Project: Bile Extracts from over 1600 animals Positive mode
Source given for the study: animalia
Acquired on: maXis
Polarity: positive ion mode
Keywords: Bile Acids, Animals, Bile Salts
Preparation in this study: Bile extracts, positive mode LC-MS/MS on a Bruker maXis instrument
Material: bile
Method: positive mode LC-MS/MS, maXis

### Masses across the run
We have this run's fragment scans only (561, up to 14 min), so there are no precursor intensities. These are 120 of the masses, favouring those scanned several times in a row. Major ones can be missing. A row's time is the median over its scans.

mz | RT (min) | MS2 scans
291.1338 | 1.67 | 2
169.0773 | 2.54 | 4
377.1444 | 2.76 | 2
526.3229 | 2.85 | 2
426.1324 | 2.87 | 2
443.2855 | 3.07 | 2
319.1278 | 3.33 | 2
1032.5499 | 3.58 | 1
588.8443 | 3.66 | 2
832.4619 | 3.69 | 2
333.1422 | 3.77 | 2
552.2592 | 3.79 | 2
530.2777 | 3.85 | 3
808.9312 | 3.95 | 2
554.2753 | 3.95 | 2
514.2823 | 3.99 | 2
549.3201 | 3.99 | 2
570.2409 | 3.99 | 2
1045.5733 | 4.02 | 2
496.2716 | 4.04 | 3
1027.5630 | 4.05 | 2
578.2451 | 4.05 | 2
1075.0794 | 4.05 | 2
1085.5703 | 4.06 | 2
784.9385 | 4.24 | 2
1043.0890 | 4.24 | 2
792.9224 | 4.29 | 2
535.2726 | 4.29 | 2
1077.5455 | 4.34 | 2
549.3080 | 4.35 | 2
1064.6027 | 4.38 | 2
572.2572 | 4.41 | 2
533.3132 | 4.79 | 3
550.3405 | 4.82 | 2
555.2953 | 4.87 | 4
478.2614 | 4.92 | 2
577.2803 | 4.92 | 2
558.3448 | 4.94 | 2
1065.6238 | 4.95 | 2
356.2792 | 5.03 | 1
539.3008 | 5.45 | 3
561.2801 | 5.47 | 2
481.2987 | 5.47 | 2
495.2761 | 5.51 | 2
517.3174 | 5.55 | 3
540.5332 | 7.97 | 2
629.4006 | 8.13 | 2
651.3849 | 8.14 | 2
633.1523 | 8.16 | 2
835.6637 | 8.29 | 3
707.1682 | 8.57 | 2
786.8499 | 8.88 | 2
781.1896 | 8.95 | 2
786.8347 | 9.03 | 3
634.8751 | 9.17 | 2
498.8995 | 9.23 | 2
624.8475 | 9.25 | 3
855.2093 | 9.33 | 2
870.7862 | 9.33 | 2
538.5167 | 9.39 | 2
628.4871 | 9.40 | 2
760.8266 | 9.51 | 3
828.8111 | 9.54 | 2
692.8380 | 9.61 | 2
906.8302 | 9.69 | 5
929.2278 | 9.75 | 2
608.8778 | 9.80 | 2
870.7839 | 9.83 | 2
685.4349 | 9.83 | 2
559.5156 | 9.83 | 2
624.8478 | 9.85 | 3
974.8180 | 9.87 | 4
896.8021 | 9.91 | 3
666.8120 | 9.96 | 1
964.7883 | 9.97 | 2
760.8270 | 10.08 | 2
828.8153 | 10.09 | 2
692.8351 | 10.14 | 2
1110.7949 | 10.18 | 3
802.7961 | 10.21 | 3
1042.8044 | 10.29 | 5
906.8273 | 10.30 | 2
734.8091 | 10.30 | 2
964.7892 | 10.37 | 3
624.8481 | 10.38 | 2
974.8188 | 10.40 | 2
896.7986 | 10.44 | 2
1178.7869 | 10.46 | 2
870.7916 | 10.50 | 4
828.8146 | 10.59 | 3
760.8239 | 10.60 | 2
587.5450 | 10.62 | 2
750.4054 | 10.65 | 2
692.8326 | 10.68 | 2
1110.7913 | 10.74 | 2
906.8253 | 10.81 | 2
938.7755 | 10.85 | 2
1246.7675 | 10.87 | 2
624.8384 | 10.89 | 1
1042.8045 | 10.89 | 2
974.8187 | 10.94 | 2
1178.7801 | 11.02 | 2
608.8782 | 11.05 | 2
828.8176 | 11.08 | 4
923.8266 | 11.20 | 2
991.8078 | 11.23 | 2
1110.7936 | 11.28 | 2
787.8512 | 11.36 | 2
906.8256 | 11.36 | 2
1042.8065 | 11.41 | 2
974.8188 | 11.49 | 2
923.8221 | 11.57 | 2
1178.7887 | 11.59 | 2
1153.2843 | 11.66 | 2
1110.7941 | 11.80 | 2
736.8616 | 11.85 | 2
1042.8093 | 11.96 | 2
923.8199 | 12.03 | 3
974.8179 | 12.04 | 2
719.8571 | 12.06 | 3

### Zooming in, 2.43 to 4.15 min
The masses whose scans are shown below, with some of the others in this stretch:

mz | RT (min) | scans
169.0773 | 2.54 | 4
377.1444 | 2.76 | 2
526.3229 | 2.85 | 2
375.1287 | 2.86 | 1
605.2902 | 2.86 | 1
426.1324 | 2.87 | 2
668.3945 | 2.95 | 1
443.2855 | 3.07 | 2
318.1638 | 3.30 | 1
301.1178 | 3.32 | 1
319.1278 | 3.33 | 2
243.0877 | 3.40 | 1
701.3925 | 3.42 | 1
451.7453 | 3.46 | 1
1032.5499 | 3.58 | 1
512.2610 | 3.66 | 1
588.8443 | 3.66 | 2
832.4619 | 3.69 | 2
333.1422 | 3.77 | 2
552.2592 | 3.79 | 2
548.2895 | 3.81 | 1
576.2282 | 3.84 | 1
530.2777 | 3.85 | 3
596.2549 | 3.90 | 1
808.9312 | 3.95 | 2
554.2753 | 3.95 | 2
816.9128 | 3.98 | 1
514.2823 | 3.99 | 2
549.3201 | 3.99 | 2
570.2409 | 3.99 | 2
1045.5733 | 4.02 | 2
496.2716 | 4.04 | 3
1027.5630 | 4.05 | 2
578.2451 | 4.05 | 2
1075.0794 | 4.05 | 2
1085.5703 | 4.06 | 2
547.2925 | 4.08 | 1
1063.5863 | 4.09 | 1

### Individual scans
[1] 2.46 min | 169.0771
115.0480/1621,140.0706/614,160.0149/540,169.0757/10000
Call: The ion is C11H9N2+. A better scan would help confirm this.

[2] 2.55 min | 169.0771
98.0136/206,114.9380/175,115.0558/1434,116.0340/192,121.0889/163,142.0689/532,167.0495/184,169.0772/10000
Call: The ion is C11H9N2+. A better scan would help confirm this.

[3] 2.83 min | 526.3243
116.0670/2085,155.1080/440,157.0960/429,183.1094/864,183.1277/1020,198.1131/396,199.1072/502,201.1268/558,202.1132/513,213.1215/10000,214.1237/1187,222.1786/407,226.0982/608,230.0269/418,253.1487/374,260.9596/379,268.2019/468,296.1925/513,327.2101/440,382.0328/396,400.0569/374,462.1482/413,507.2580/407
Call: C25H44N5O7+; most likely C25H43N5O7 as [M+H]+. No structure assigned. A better scan would help confirm this.
Assigned peaks: 157.0960: C7H13N2O2+; 183.1094: C4H15N4O4+; 199.1072: C9H15N2O3+; 201.1268: C14H17O+; 226.0982: C13H12N3O+; 268.2019: C14H26N3O2+; 296.1925: C10H26N5O5+; 327.2101: C13H31N2O7+ (loss of C12H13N3)

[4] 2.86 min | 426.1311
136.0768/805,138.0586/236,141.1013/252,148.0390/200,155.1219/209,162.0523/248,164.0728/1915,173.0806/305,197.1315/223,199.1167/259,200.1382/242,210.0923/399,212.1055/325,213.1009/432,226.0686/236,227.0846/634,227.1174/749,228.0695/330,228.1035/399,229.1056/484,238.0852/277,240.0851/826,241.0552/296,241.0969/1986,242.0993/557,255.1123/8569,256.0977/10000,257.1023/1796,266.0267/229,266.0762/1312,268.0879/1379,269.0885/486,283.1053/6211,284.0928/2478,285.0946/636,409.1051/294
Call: Candidate ion formulas, none certain: C18H24N3O7S+ 0.44; C22H24N3O2S2+ 0.32; C21H20N3O7+ 0.09.

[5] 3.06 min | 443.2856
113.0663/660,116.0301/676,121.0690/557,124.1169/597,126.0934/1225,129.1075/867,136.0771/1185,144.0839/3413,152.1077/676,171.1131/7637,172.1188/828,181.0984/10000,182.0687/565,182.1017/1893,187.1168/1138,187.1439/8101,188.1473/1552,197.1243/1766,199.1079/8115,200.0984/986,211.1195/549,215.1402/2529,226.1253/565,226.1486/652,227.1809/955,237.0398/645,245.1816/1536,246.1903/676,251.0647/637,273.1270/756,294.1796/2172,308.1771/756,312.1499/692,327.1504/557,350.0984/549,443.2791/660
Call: Tentative composition C21H39N4O6+.
Assigned peaks: 152.1077: C9H14NO+; 171.1131: C8H15N2O2+; 181.0984: C9H13N2O2+; 187.1439: C9H19N2O2+; 197.1243: C5H17N4O4+; 199.1079: C9H15N2O3+; 211.1195: C9H15N4O2+; 215.1402: C10H19N2O3+; 227.1809: C17H23+; 294.1796: C15H24N3O3+ (loss of C6H15NO3)

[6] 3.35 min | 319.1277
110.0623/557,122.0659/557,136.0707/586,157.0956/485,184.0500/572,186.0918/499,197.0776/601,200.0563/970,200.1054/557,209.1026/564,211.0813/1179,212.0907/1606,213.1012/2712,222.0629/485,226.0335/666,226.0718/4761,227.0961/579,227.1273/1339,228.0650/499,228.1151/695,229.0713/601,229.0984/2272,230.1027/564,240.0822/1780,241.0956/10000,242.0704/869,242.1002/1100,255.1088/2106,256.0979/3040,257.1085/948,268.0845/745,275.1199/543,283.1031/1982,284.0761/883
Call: Tentative composition C16H19N2O5+. This ion alone may not settle the call.
Assigned peaks: 157.0956: C7H13N2O2+ (loss of C9H6O3); 186.0918: C12H12NO+ (loss of C4H7NO4); 200.0563: C8H10NO5+ (loss of C8H9N); 200.1054: C13H14NO+ (loss of C3H5NO4); 212.0907: C10H14NO4+ (loss of C6H5NO); 213.1012: C13H13N2O+ (loss of C3H6O4); 226.0718: C10H12NO5+ (loss of C6H7N); 228.0650: C13H10NO3+ (loss of C3H9NO2); 229.0984: C13H13N2O2+ (loss of C3H6O3); 241.0956: C14H13N2O2+ (loss of C2H6O3); 256.0979: C15H14NO3+ (loss of CH5NO2)

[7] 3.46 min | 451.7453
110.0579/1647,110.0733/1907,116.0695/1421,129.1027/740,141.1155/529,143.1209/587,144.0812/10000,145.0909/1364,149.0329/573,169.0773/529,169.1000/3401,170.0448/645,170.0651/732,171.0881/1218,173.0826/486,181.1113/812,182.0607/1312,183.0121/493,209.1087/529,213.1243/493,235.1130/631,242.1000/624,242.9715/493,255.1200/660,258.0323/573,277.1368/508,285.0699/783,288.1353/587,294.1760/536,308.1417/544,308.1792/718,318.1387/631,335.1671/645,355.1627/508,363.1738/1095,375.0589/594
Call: By mass alone: 144.0812 C10H10N+, 116.0695 C5H10NO2+.

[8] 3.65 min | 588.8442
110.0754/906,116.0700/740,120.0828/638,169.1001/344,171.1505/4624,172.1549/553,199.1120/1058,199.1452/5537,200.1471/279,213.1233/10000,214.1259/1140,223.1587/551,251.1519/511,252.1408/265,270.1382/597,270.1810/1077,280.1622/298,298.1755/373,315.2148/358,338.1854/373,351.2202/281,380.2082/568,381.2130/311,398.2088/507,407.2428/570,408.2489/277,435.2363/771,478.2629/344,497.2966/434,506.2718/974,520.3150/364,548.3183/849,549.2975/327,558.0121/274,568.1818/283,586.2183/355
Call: By mass alone: 171.1505 C9H19N2O+, 116.0700 C5H10NO2+.

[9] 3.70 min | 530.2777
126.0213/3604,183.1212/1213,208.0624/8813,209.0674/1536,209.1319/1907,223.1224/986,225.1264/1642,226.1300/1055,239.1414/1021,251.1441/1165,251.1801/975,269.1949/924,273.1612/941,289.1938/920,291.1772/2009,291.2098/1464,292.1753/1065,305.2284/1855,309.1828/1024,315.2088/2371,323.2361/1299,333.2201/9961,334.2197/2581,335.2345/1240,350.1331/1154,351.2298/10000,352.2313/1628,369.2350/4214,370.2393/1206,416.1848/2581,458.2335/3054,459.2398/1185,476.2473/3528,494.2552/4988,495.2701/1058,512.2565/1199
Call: C26H44NO8S+; most likely C26H43NO8S as [M+H]+. No structure assigned. A better scan would help confirm this.
Assigned peaks: 126.0213: C2H8NO3S+; 183.1212: C11H19S+; 208.0624: C7H14NO4S+; 209.1319: C16H17+; 225.1264: C16H17O+; 226.1300: C8H20NO6+; 239.1414: C17H19O+; 269.1949: C16H29OS+; 273.1612: C21H21+; 289.1938: C22H25+; 291.2098: C22H27+; 292.1753: C13H26NO6+; 315.2088: C24H27+; 323.2361: C23H31O+; 333.2201: C24H29O+; 335.2345: C24H31O+; 351.2298: C24H31O2+; 458.2335: C26H36NO4S+; 476.2473: C26H38NO5S+ (loss of 3 H2O); 494.2552: C26H40NO6S+ (loss of 2 H2O)

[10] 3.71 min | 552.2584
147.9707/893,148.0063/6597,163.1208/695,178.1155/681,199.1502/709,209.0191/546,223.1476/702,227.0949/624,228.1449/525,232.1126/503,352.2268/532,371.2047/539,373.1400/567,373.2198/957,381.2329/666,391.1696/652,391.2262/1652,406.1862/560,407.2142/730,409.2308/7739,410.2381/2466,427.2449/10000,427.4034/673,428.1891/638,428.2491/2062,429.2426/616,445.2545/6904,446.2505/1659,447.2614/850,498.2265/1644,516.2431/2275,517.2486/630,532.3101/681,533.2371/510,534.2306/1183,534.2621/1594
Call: Appears at about the same time as scan 9, and together they fit one molecule, C26H43NO8S, as [M+H]+ there and [M+Na]+ here. The ion is then C26H43NNaO8S+.
Assigned peaks: 147.9707: C3H2NO4S+; 148.0063: C4H6NO3S+; 199.1502: C12H23S+; 227.0949: C8H19O5S+; 410.2381: C22H36NO4S+ (loss of C4H7NaO4); 428.1891: C24H30NO4S+

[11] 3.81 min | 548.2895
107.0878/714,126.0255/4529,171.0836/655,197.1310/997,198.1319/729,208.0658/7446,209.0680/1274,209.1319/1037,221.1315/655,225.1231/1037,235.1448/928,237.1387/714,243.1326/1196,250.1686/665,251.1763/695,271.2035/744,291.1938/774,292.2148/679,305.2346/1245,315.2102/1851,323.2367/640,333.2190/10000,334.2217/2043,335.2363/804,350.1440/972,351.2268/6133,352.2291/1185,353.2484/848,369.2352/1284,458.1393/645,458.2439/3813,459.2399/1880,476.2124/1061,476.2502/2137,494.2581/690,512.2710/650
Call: Tentative composition C26H46NO9S+. This ion alone may not settle the call.
Assigned peaks: 171.0836: C9H15OS+; 197.1310: C15H17+; 198.1319: C11H20NS+; 209.1319: C16H17+; 221.1315: C17H17+; 271.2035: C19H27O+; 291.1938: C18H27O3+; 323.2367: C23H31O+; 333.2190: C24H29O+; 335.2363: C24H31O+; 350.1440: C14H24NO9+ (loss of C12H22S); 458.2439: C19H40NO9S+ (loss of C7H6); 459.2399: C23H39O7S+ (loss of C3H7NO2); 476.2502: C26H38NO5S+; 494.2581: C26H40NO6S+ (loss of 3 H2O); 512.2710: C26H42NO7S+ (loss of 2 H2O)

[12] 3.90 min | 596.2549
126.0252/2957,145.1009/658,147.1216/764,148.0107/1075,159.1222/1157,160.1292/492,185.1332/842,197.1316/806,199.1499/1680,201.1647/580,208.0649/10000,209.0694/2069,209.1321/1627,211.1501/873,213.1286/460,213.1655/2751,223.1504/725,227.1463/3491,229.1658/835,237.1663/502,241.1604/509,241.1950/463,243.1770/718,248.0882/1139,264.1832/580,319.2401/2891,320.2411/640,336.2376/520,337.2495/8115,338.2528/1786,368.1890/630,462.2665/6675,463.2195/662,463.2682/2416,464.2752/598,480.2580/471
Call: [M+H]+ of C26H45NO10S2; a weak lead is 3-Sulfocholyltaurine, CC(CCC(=O)NCCS(=O)(=O)O)C1CCC2C3C(O)CC4CC(OS(=O)(=O)O)CCC4(C)C3CC(O)C12C or something close to it.
Assigned peaks: 145.1009: C11H13+; 185.1332: C14H17+; 197.1316: C15H17+; 199.1499: C12H23S+; 201.1647: C15H21+; 208.0649: C7H14NO4S+; 209.1321: C16H17+; 211.1501: C13H23S+; 213.1655: C13H25S+; 223.1504: C14H23S+; 227.1463: C13H23OS+; 237.1663: C15H25S+; 241.1950: C18H25+; 243.1770: C14H27OS+; 264.1832: C13H30NS2+; 319.2401: C24H31+; 337.2495: C24H33O+; 463.2195: C22H39O6S2+ (loss of C4H7NO4)
Candidates for C26H45NO10S2 [M+H]+, with the chance of each: 3-Sulfocholyltaurine, CC(CCC(=O)NCCS(=O)(=O)O)C1CCC2C3C(O)CC4CC(OS(=O)(=O)O)CCC4(C)C3CC(O)C12C (40%); CC(CCC(=O)NCCS(=O)(=O)O)C1CCC2C3C(OS(=O)(=O)O)CC4CC(O)CCC4(C)C3CC(O)C12C (13%); CC(CCC(=O)NCCS(=O)(=O)O)C1CCC2C3C(OS(=O)(=O)O)C(O)C4CC(O)CCC4(C)C3CCC12C (6%); not listed (41%)

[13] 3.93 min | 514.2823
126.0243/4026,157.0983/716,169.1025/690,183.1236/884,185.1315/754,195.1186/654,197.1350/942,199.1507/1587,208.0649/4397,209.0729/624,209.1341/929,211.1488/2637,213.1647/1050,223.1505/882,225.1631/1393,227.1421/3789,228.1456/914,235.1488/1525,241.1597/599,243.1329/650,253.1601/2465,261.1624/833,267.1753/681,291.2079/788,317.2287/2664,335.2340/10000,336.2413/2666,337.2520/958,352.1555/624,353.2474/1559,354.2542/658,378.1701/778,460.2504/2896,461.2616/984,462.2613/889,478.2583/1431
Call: Tentatively 7-oxo-taurodeoxycholate, CC(CCC(=O)NCCS(=O)(=O)O)C1CCC2C3C(=O)CC4CC(O)CCC4(C)C3CC(O)C12C (C26H43NO7S, [M+H]+).
Assigned peaks: 169.1025: C13H13+; 185.1315: C14H17+; 195.1186: C12H19S+; 197.1350: C12H21S+; 199.1507: C12H23S+; 208.0649: C7H14NO4S+; 209.1341: C13H21S+; 211.1488: C16H19+; 213.1647: C16H21+; 223.1505: C14H23S+; 225.1631: C17H21+; 227.1421: C16H19O+; 235.1488: C18H19+; 261.1624: C20H21+; 335.2340: C24H31O+; 337.2520: C24H33O+; 352.1555: C18H26NO4S+ (loss of C8H18O3); 460.2504: C26H38NO4S+ (loss of 3 H2O); 478.2583: C26H40NO5S+ (loss of 2 H2O)
Candidates for C26H43NO7S [M+H]+, with the chance of each: 7-oxo-taurodeoxycholate, CC(CCC(=O)NCCS(=O)(=O)O)C1CCC2C3C(=O)CC4CC(O)CCC4(C)C3CC(O)C12C (52%); not listed (48%)

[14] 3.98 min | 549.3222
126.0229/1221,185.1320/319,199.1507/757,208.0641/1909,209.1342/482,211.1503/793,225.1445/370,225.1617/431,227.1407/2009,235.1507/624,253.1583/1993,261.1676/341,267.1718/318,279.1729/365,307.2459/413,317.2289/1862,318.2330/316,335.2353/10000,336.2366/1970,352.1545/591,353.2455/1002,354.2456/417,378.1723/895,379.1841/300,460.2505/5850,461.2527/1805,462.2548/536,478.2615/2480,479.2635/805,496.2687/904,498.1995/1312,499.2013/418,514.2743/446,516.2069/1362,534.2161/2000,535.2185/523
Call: Tentative composition C26H49N2O8S+. This ion alone may not settle the call.
Assigned peaks: 126.0229: C2H8NO3S+; 199.1507: C12H23S+; 208.0641: C7H14NO4S+; 209.1342: C13H21S+; 211.1503: C13H23S+; 225.1617: C17H21+; 235.1507: C15H23S+; 317.2289: C17H33O5+; 460.2505: C26H38NO4S+; 478.2615: C26H40NO5S+; 496.2687: C26H42NO6S+ (loss of 2 H2O + NH3)

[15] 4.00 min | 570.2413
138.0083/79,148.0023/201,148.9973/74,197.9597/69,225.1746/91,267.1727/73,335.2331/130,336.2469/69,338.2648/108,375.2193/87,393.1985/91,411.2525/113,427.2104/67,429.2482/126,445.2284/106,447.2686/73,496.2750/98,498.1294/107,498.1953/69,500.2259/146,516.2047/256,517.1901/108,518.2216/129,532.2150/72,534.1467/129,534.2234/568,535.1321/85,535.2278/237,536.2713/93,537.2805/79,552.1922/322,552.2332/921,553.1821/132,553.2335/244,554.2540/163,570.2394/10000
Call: Precursor loses H2O to 552.2332, 2 H2O to 534.2234.

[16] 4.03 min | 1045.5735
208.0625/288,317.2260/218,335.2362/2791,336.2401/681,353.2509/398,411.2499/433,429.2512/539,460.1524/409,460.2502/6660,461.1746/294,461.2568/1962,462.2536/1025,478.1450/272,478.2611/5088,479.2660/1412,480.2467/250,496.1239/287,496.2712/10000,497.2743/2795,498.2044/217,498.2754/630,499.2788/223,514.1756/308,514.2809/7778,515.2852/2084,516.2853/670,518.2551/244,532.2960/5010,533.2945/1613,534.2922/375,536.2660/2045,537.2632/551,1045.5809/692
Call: Tentative composition C52H89N2O15S2+. This ion alone may not settle the call.
Assigned peaks: 460.1524: C30H22NO4+

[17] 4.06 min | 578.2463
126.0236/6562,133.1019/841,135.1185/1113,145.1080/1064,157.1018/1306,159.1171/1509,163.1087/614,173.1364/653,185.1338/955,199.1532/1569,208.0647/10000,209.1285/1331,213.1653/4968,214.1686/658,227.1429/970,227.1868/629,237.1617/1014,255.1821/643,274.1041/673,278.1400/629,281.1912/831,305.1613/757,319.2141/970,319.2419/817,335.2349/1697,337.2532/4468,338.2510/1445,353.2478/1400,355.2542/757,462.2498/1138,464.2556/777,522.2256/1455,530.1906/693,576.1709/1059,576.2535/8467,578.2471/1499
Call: C26H44NO9S2+; most likely C26H43NO9S2 as [M+H]+. No structure assigned. A better scan would help confirm this.
Assigned peaks: 133.1019: C10H13+; 157.1018: C12H13+; 159.1171: C12H15+; 173.1364: C10H21S+; 185.1338: C14H17+; 208.0647: C7H14NO4S+; 227.1429: C16H19O+; 237.1617: C18H21+; 319.2419: C24H31+; 335.2349: C24H31O+; 530.1906: C24H36NO8S2+; 578.2471: C26H44NO9S2+ precursor
Candidates for C26H43NO9S2 [M+H]+, with the chance of each: CC(CCC(=O)NCCS(=O)(=O)O)C1CCC2C3CCC4CC(OS(=O)(=O)O)CCC4(C)C3CC(=O)C12C (in silico) (12%); not listed (88%)

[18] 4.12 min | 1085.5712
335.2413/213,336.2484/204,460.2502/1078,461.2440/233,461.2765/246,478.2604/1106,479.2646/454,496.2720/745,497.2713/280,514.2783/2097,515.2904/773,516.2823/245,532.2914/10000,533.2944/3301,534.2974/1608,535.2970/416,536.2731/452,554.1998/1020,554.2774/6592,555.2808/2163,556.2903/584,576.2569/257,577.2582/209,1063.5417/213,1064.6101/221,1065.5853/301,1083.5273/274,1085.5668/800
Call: Tentative composition C52H90N2NaO16S2+. This ion alone may not settle the call. Some main peaks are unassigned, so the spectrum may be mixed.

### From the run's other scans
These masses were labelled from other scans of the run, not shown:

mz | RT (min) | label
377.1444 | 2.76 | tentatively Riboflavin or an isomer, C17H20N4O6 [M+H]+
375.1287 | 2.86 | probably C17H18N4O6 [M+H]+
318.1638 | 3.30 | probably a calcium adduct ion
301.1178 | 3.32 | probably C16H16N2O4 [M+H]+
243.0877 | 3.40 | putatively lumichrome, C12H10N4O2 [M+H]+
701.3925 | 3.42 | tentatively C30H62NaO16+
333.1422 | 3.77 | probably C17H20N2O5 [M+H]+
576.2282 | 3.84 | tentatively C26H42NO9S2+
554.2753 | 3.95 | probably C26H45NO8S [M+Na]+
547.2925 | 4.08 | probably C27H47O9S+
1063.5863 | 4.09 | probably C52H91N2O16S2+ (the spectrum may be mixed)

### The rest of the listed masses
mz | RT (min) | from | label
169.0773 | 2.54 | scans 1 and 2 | probably C11H9N2+
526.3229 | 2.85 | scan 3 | probably C25H43N5O7 [M+H]+
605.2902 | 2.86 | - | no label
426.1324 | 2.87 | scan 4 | no label
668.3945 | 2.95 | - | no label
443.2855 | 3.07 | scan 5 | tentatively C21H39N4O6+
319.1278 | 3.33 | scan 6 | tentatively C16H19N2O5+
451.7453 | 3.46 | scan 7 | no label
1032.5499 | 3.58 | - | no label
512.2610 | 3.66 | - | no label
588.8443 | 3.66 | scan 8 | no label
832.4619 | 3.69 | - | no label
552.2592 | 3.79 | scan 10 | probably C26H43NO8S [M+Na]+
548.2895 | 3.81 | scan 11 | tentatively C26H46NO9S+
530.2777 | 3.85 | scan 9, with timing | probably [M+H]+ of the molecule that gives 552.2592 (C26H43NO8S)
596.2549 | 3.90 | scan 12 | tentatively 3-Sulfocholyltaurine or an isomer, C26H45NO10S2 [M+H]+
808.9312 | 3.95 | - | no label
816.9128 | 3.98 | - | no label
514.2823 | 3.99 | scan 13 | tentatively 7-oxo-taurodeoxycholate, C26H43NO7S [M+H]+
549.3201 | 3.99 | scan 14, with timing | probably [M+NH4]+ of the molecule that gives 554.2753 (C26H45NO8S)
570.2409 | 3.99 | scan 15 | no label
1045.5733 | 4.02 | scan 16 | tentatively C52H89N2O15S2+
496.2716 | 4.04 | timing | probably [M+H-H2O]+ of the molecule that gives 514.2823 (tentatively 7-oxo-taurodeoxycholate)
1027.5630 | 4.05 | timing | probably [2M+H]+ of the molecule that gives 514.2823 (tentatively 7-oxo-taurodeoxycholate)
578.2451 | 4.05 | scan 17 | probably C26H43NO9S2 [M+H]+
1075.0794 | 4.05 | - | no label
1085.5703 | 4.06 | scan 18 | tentatively C52H90N2NaO16S2+ (the spectrum may be mixed)

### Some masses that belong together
- At 3.79 min, 2 masses probably come from one molecule, C26H43NO8S: 552.2592 [M+Na]+ and 530.2777 [M+H]+.
- At 3.95 min, 2 masses probably come from one molecule, C26H45NO8S: 554.2753 [M+Na]+ and 549.3201 [M+NH4]+.
- At 3.99 min, 3 masses probably come from one molecule, tentatively 7-oxo-taurodeoxycholate (C26H43NO7S): 514.2823 [M+H]+, 496.2716 [M+H-H2O]+ and 1027.5630 [2M+H]+.